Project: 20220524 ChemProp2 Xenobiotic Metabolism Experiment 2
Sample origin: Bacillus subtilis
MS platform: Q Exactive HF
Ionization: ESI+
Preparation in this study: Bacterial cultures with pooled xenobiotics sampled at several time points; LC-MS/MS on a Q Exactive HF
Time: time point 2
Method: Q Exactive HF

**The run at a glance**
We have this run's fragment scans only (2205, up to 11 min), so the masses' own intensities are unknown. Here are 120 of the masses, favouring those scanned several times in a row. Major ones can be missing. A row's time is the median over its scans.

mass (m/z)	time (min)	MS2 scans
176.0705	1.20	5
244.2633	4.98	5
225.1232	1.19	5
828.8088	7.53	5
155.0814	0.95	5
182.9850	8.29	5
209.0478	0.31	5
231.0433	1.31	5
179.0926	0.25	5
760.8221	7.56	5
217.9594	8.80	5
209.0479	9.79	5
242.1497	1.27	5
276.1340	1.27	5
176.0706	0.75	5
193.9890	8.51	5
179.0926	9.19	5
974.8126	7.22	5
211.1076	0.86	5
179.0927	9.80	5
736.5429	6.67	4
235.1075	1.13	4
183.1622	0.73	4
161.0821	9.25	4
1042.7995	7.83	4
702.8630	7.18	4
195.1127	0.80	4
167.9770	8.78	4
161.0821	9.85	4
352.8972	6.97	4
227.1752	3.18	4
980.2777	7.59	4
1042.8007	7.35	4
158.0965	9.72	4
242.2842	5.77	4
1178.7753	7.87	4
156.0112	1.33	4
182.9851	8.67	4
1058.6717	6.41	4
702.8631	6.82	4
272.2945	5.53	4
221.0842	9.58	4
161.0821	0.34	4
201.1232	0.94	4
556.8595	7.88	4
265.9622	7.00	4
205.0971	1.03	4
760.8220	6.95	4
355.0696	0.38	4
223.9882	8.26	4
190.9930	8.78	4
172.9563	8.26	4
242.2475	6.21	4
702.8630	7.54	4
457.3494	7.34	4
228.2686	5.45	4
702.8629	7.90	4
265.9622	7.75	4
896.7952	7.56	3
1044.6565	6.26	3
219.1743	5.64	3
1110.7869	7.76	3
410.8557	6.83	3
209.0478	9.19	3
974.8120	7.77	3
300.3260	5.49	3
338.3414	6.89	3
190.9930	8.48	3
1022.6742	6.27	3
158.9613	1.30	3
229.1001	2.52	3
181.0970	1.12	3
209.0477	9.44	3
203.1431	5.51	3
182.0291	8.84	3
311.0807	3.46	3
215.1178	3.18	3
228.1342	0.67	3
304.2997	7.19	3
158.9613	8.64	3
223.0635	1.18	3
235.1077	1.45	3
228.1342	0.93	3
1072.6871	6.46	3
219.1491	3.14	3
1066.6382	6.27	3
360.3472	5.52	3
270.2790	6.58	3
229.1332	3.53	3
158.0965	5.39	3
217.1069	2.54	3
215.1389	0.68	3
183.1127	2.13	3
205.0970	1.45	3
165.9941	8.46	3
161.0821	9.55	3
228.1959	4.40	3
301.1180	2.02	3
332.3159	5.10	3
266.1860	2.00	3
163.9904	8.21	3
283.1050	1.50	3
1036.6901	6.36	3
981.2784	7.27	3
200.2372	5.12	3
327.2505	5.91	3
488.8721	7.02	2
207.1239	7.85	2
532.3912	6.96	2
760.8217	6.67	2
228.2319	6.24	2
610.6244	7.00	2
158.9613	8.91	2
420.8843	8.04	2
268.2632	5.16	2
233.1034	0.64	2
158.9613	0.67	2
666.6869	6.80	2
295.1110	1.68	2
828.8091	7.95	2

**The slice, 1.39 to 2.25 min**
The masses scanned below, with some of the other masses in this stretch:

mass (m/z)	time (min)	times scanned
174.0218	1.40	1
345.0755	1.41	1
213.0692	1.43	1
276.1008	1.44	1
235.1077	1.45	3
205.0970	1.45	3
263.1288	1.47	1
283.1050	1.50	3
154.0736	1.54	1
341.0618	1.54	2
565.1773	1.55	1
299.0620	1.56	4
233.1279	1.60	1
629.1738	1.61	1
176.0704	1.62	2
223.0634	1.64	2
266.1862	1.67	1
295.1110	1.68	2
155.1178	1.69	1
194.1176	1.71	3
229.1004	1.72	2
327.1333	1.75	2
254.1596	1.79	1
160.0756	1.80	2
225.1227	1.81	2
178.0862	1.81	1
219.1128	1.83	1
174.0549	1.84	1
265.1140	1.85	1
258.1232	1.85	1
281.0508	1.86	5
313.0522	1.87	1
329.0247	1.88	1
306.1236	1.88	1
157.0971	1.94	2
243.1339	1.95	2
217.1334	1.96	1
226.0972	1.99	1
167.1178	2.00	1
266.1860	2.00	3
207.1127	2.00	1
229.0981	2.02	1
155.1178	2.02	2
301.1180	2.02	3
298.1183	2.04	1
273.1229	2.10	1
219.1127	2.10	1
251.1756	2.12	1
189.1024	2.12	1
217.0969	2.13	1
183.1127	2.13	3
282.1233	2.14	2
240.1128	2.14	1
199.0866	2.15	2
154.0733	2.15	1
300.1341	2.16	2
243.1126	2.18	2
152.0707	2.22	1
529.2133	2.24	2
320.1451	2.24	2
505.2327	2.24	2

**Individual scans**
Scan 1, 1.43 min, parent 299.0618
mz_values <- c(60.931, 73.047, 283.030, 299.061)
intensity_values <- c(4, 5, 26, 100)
Likely metal adduct ion. A better scan would help confirm this. (p = 0.73)

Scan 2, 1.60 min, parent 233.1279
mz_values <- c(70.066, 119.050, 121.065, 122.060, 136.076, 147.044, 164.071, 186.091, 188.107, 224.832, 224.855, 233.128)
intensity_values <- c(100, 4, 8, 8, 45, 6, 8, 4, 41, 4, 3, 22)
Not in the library, but it fragments like tyrosyl-proline (NC(Cc1ccc(O)cc1)C(=O)N1CCCC1C(=O)O) offset by -46.0055 = -CH2O2. That gives C13H16N2O2 ([M+H]+). The scaffold is a hypothesis.
Peak assignments: 233.128 C13H17N2O2+ (precursor); 188.107 C12H14NO+ (loss of CH3NO); 147.044 C9H7O2+ (loss of C4H10N2); 136.076 C8H10NO+ (loss of C5H7NO); 121.065 C8H9O+; 119.050 C8H7O+; 70.066 C4H8N+

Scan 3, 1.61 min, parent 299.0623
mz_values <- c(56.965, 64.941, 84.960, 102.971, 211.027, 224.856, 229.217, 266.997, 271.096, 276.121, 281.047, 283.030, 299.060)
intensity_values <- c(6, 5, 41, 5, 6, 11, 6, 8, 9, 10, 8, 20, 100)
Likely metal adduct ion. A better scan would help confirm this. (p = 0.73)

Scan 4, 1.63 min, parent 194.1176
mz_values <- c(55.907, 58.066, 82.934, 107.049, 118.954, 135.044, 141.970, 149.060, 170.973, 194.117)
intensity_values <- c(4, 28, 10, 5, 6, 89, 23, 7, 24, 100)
Ion C11H16NO2+, likely [M+H]+ of C11H15NO2; structure open. A better scan would help confirm this. (p = 0.84).
Peak assignments: 194.117 C11H16NO2+ (precursor); 149.060 C9H9O2+ (loss of C2H7N); 135.044 C8H7O2+ (loss of C3H9N); 107.049 C7H7O+ (loss of C4H9NO); 58.066 C3H8N+
Candidates for C11H15NO2 [M+H]+, with the chance of each: 3,4-Methylenedioxy-N-methylamphetamine (MDMA), CNC(C)Cc1ccc2c(c1)OCO2, p=0.08; 1,3-Benzodioxolylbutanamine, CCC(N)Cc1ccc2c(c1)OCO2, p=0.04; other, p=0.88

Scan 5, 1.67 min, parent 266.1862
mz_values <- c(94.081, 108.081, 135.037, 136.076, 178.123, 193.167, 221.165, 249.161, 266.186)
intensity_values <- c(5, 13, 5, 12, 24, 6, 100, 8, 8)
Best ion formula, uncertain: C14H24N3O2+. (p = 0.82).
Peak assignments: 266.186 C14H24N3O2+ (precursor); 221.165 C13H21N2O+ (loss of CH3NO); 178.123 C11H16NO+ (loss of C3H8N2O); 136.076 C8H10NO+; 108.081 C7H10N+

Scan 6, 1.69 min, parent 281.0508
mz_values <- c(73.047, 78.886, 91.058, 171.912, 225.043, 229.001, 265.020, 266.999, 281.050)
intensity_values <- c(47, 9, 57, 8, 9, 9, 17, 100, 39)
Likely siloxane background ion. (p = 0.95)

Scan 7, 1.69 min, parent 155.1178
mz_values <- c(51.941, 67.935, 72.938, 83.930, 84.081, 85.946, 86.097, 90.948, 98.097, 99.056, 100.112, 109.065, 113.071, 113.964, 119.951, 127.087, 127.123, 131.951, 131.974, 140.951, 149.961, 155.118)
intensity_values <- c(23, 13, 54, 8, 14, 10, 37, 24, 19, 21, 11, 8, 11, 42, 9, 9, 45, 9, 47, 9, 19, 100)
Ion formula C8H15N2O+; adduct and structure open. A better scan would help confirm this.

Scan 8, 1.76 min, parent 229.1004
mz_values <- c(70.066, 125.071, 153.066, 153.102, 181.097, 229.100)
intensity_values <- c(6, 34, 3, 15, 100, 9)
Ion formula C10H17N2O2S+; adduct and structure open. (p = 1.00).
Peak assignments: 229.100 C10H17N2O2S+ (precursor); 181.097 C9H13N2O2+ (loss of CH4S); 153.102 C8H13N2O+ (loss of C2H4OS); 125.071 C6H9N2O+; 70.066 C4H8N+

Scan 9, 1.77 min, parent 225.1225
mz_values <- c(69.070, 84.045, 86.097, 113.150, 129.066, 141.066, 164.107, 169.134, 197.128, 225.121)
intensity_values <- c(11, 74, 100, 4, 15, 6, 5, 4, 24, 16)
Ion formula C11H17N2O3+; adduct and structure open. (p = 1.00). Class: Carboxylic acids and derivatives.
Peak assignments: 225.121 C11H17N2O3+ (precursor); 197.128 C10H17N2O2+ (loss of CO); 164.107 C10H14NO+ (loss of CH3NO2); 141.066 C6H9N2O2+ (loss of C5H8O); 129.066 C5H9N2O2+ (loss of C6H8O); 86.097 C5H12N+; 84.045 C4H6NO+; 69.070 C5H9+
Candidates, with the chance of each: Pyroglutamylleucine, CC(C)CC(NC(=O)C1CCC(=O)N1)C(=O)O as [M+H-H2O]+, p=0.14; CC(C)CC1NC(=O)C(CCC(=O)O)NC1=O as [M+H-H2O]+, p=0.13; CC(C)CC1NC(=O)C2CC(=O)CN2C1=O as [M+H]+ (in silico), p=0.03; other, p=0.70

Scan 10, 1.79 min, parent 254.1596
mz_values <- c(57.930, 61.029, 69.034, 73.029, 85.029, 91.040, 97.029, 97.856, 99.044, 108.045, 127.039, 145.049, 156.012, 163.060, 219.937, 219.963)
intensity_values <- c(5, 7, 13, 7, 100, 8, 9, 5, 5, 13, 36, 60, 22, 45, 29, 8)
Ion C10H24NO6+, likely [M+NH4]+ of C10H20O6; structure open. (p = 0.95).
Peak assignments: 127.039 C6H7O3+; 99.044 C5H7O2+; 97.029 C5H5O2+; 91.040 C3H7O3+; 85.029 C4H5O2+; 73.029 C3H5O2+; 69.034 C4H5O+; 61.029 C2H5O2+
Candidates for C10H20O6 [M+NH4]+, with the chance of each: Butyl-a-glucopyranoside, CCCCOC1OC(CO)C(O)C(O)C1O, p=0.29; 2-butan-2-yloxy-6-(hydroxymethyl)oxane-3,4,5-triol, CCC(C)OC1OC(CO)C(O)C(O)C1O, p=0.09; 2-(hydroxymethyl)-6-(2-methylpropoxy)oxane-3,4,5-triol, CC(C)COC1OC(CO)C(O)C(O)C1O, p=0.07; n-butyl-beta-d-fructopyranoside, CCCCOC1(CO)OCC(O)C(O)C1O, p=0.03; other, p=0.52

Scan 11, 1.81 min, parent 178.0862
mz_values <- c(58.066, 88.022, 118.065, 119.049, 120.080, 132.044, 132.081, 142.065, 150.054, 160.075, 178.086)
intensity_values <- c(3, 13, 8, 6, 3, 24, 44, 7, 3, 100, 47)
Ion C10H12NO2+, likely [M+H]+ of C10H11NO2; structure open. (p = 0.89).
Peak assignments: 178.086 C10H12NO2+ (precursor); 160.075 C10H10NO+ (loss of H2O); 142.065 C10H8N+ (loss of 2 H2O); 132.081 C9H10N+ (loss of CH2O2); 132.044 C8H6NO+ (loss of C2H6O); 119.049 C8H7O+ (loss of C2H5NO); 118.065 C8H8N+ (loss of C2H4O2)
Candidates for C10H11NO2 [M+H]+, with the chance of each: 3-(2-hydroxyethyl)-1,3-dihydroindol-2-one, O=C1Nc2ccccc2C1CCO, p=0.09; 3-hydroxy-1,3,4,5-tetrahydro-1-benzazepin-2-one, O=C1Nc2ccccc2CCC1O, p=0.08; 3a-Hydroxyfuroindoline, OC12CCOC1Nc1ccccc12, p=0.04; CC1c2ccccc2NC(=O)C1O (in silico), p=0.03; other, p=0.76

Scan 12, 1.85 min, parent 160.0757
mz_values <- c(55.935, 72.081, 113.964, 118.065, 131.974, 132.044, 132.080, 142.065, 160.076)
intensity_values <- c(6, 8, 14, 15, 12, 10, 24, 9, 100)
Comes out with scan 11, and together they fit one molecule, C10H11NO2, as [M+H]+ there and [M+H-H2O]+ here. So this ion is probably C10H10NO+.
Peak assignments: 160.076 C10H10NO+ (precursor); 142.065 C10H8N+ (loss of H2O); 132.080 C9H10N+ (loss of CO); 132.044 C8H6NO+ (loss of C2H4); 118.065 C8H8N+ (loss of C2H2O)
Candidates for C10H9NO [M+H]+, with the chance of each: Indole-3-acetaldehyde, O=CCc1c[nH]c2ccccc12, p=0.39; other, p=0.61

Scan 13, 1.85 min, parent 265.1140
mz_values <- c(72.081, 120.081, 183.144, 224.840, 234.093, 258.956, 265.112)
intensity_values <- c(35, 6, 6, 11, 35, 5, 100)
Low-mass fragments fit 120.081 C8H10N+, 72.081 C4H10N+. Possible markers: 120.081 (phenylalanine immonium).

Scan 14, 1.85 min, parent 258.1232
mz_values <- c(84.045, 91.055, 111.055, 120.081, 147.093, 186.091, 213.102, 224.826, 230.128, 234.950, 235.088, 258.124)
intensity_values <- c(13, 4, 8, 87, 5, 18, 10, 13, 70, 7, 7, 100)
Ion formula C14H16N3O2+; adduct and structure open. (p = 1.00). Class: Carboxylic acids and derivatives.
Peak assignments: 258.124 C14H16N3O2+ (precursor); 230.128 C13H16N3O+ (loss of CO); 213.102 C13H13N2O+ (loss of CH3NO); 186.091 C12H12NO+ (loss of C2H4N2O); 147.093 C9H11N2+; 120.081 C8H10N+; 111.055 C5H7N2O+; 91.055 C7H7+; 84.045 C4H6NO+

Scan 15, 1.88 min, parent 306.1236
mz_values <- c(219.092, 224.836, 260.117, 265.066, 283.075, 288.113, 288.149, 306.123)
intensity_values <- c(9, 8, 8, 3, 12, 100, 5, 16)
Ion C18H16N3O2+, likely [M+H]+ of C18H15N3O2; structure open. (p = 0.83).
Peak assignments: 306.123 C18H16N3O2+ (precursor); 288.113 C18H14N3O+ (loss of H2O); 260.117 C17H14N3+ (loss of CH2O2); 219.092 C15H11N2+ (loss of C3H5NO2)

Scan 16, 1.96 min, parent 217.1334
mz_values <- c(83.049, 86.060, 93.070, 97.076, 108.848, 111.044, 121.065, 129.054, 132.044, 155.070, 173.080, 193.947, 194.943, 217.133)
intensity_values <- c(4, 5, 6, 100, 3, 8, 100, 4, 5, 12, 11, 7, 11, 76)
Ion formula C13H17N2O+; adduct and structure open. (p = 0.98).
Peak assignments: 217.133 C13H17N2O+ (precursor); 132.044 C8H6NO+ (loss of C5H11N); 121.065 C8H9O+ (loss of C5H8N2); 97.076 C5H9N2+; 93.070 C7H9+; 86.060 C4H8NO+; 83.049 C5H7O+

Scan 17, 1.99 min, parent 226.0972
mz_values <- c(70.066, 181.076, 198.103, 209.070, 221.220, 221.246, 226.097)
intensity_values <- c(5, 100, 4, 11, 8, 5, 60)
Ion C13H12N3O+, likely [M+H]+ of C13H11N3O; structure open. (p = 0.86).
Peak assignments: 226.097 C13H12N3O+ (precursor); 209.070 C13H9N2O+ (loss of NH3); 198.103 C12H12N3+ (loss of CO); 181.076 C12H9N2+ (loss of CH3NO)

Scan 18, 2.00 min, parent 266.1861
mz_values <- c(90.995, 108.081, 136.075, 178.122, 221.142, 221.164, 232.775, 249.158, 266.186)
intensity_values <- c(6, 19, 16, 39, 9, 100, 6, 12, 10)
Best ion formula, uncertain: C14H24N3O2+. (p = 0.82).
Peak assignments: 266.186 C14H24N3O2+ (precursor); 221.164 C13H21N2O+ (loss of CH3NO); 178.122 C11H16NO+ (loss of C3H8N2O); 136.075 C8H10NO+; 108.081 C7H10N+

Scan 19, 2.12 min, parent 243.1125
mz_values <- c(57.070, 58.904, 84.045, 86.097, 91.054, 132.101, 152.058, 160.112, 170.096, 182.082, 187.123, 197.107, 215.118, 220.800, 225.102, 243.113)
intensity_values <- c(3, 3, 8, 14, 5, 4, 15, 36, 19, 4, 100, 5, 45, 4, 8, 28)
Ion formula C14H15N2O2+; adduct and structure open. (p = 0.99).
Peak assignments: 243.113 C14H15N2O2+ (precursor); 225.102 C14H13N2O+ (loss of H2O); 215.118 C13H15N2O+ (loss of CO); 197.107 C13H13N2+ (loss of CH2O2); 187.123 C12H15N2+ (loss of C2O2); 170.096 C12H12N+ (loss of C2H3NO2); 160.112 C11H14N+ (loss of C3HNO2); 152.058 C7H8N2O2+•; 91.054 C7H7+; 84.045 C4H6NO+

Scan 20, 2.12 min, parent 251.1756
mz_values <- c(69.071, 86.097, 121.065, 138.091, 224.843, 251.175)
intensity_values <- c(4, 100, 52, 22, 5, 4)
Ion C14H23N2O2+, likely [M+H]+ of C14H22N2O2; structure open. (p = 1.00). Class: Carboxylic acids and derivatives.
Peak assignments: 251.175 C14H23N2O2+ (precursor); 138.091 C8H12NO+; 121.065 C8H9O+; 86.097 C5H12N+; 69.071 C5H9+

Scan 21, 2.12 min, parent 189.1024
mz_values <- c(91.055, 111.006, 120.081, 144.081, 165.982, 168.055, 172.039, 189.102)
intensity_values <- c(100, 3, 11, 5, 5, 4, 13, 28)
Ion formula C11H13N2O+; adduct and structure open. Possibly formed in the source. (p = 0.93).
Peak assignments: 189.102 C11H13N2O+ (precursor); 144.081 C10H10N+ (loss of CH3NO); 120.081 C8H10N+ (loss of C3H3NO); 91.055 C7H7+ (loss of C4H6N2O)

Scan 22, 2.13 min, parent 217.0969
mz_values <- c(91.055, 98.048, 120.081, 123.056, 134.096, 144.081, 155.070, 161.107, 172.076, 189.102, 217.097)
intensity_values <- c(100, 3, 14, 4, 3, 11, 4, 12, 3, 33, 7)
Ion formula C12H13N2O2+; adduct and structure open. (p = 1.00).
Peak assignments: 217.097 C12H13N2O2+ (precursor); 189.102 C11H13N2O+ (loss of CO); 161.107 C10H13N2+ (loss of C2O2); 144.081 C10H10N+ (loss of C2H3NO2); 120.081 C8H10N+ (loss of C4H3NO2); 91.055 C7H7+

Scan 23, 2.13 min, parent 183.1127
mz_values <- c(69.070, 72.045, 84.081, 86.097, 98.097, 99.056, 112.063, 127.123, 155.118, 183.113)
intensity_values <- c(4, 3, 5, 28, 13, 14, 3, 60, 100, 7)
Ion formula C9H15N2O2+; adduct and structure open. (p = 0.97). Class: Carboxylic acids and derivatives.
Peak assignments: 183.113 C9H15N2O2+ (precursor); 155.118 C8H15N2O+ (loss of CO); 127.123 C7H15N2+ (loss of C2O2); 99.056 C4H7N2O+ (loss of C5H8O); 98.097 C6H12N+ (loss of C3H3NO2); 86.097 C5H12N+ (loss of C4H3NO2); 84.081 C5H10N+ (loss of C4H5NO2); 69.070 C5H9+
Candidates for C9H14N2O2 [M+H]+, with the chance of each: Cyclo(dehydroala-Leu), C=C1NC(=O)C(CC(C)C)NC1=O, p=0.22; Cyclo-(dehydroAla-Ile), C=C1NC(=O)C(C(C)CC)NC1=O, p=0.04; other, p=0.74

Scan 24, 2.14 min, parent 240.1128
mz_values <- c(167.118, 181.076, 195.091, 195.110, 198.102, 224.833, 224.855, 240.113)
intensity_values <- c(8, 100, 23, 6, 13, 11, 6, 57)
Ion C14H14N3O+, likely [M+H]+ of C14H13N3O; structure open. (p = 0.89).
Peak assignments: 240.113 C14H14N3O+ (precursor); 198.102 C12H12N3+ (loss of C2H2O); 195.091 C13H11N2+ (loss of CH3NO); 181.076 C12H9N2+ (loss of C2H5NO)

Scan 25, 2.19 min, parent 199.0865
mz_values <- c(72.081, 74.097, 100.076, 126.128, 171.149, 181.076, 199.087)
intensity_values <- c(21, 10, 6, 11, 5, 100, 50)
Ion C12H11N2O+, likely [M+H]+ of C12H10N2O; structure open. (p = 0.97).
Peak assignments: 199.087 C12H11N2O+ (precursor); 181.076 C12H9N2+ (loss of H2O)
Candidates for C12H10N2O [M+H]+, with the chance of each: OCc1nccc2c1[nH]c1ccccc12, p=0.18; 9H-pyrido[3,4-b]indol-3-ylmethanol, OCc1cc2c(cn1)[nH]c1ccccc12, p=0.09; other, p=0.73

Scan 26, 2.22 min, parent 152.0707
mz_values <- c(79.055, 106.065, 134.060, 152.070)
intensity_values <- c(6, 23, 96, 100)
Ion C8H10NO2+, likely [M+H]+ of C8H9NO2; structure open. (p = 0.81).
Peak assignments: 152.070 C8H10NO2+ (precursor); 134.060 C8H8NO+ (loss of H2O); 106.065 C7H8N+ (loss of CH2O2); 79.055 C6H7+ (loss of C2H3NO2)

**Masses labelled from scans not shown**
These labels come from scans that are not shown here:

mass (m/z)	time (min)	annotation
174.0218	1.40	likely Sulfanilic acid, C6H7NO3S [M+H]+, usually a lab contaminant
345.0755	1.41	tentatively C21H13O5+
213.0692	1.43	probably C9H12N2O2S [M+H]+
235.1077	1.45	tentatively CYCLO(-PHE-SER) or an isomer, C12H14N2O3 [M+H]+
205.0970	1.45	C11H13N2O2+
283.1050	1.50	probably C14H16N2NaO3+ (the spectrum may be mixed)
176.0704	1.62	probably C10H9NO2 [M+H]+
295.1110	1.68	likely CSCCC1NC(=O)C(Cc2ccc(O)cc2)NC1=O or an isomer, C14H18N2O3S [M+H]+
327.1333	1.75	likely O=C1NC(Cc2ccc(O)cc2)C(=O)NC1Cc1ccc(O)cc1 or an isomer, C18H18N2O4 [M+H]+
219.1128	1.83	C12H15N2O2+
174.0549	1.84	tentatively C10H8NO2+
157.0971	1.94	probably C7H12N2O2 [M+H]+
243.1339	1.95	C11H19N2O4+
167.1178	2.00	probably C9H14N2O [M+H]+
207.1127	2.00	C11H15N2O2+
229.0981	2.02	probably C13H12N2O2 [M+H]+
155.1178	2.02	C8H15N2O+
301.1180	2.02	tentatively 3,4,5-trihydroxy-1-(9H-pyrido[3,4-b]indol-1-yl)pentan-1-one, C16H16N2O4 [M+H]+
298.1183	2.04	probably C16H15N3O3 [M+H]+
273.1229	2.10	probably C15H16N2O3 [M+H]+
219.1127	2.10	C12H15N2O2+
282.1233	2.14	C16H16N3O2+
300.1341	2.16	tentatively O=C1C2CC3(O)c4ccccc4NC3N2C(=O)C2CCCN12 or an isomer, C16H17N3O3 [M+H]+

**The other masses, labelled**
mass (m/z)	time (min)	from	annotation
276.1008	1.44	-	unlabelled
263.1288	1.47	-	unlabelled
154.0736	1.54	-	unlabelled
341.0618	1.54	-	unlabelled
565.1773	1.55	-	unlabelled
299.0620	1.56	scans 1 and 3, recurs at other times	probably a metal adduct ion (perhaps background, or a peak's tail)
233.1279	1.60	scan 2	probably C13H16N2O2 [M+H]+
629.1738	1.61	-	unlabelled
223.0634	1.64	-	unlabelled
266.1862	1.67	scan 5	tentatively C14H24N3O2+
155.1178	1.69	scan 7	probably C8H15N2O+
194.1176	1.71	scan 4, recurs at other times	probably C11H15NO2 [M+H]+ (perhaps background, or a peak's tail)
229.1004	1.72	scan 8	C10H17N2O2S+
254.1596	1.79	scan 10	probably C10H20O6 [M+NH4]+
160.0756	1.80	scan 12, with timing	probably [M+H-H2O]+ of the molecule that gives 178.0862 (C10H11NO2)
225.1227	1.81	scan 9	C11H17N2O3+
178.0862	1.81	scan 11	probably C10H11NO2 [M+H]+
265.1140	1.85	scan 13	unlabelled
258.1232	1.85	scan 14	C14H16N3O2+
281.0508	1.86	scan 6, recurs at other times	probably a siloxane background ion (perhaps background, or a peak's tail)
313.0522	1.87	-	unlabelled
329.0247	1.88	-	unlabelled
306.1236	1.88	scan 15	probably C18H15N3O2 [M+H]+
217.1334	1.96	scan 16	C13H17N2O+
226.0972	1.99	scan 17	probably C13H11N3O [M+H]+
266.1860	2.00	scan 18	tentatively C14H24N3O2+
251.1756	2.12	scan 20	probably C14H22N2O2 [M+H]+
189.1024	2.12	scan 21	C11H13N2O+
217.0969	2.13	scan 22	C12H13N2O2+
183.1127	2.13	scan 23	C9H15N2O2+
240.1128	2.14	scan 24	probably C14H13N3O [M+H]+
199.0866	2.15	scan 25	probably C12H10N2O [M+H]+
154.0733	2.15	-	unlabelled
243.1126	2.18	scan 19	C14H15N2O2+
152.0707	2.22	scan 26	probably C8H9NO2 [M+H]+
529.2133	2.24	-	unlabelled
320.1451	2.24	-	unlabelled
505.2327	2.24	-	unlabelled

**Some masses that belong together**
- At 1.81 min, 2 masses probably come from one molecule, C10H11NO2: 178.0862 [M+H]+ and 160.0756 [M+H-H2O]+.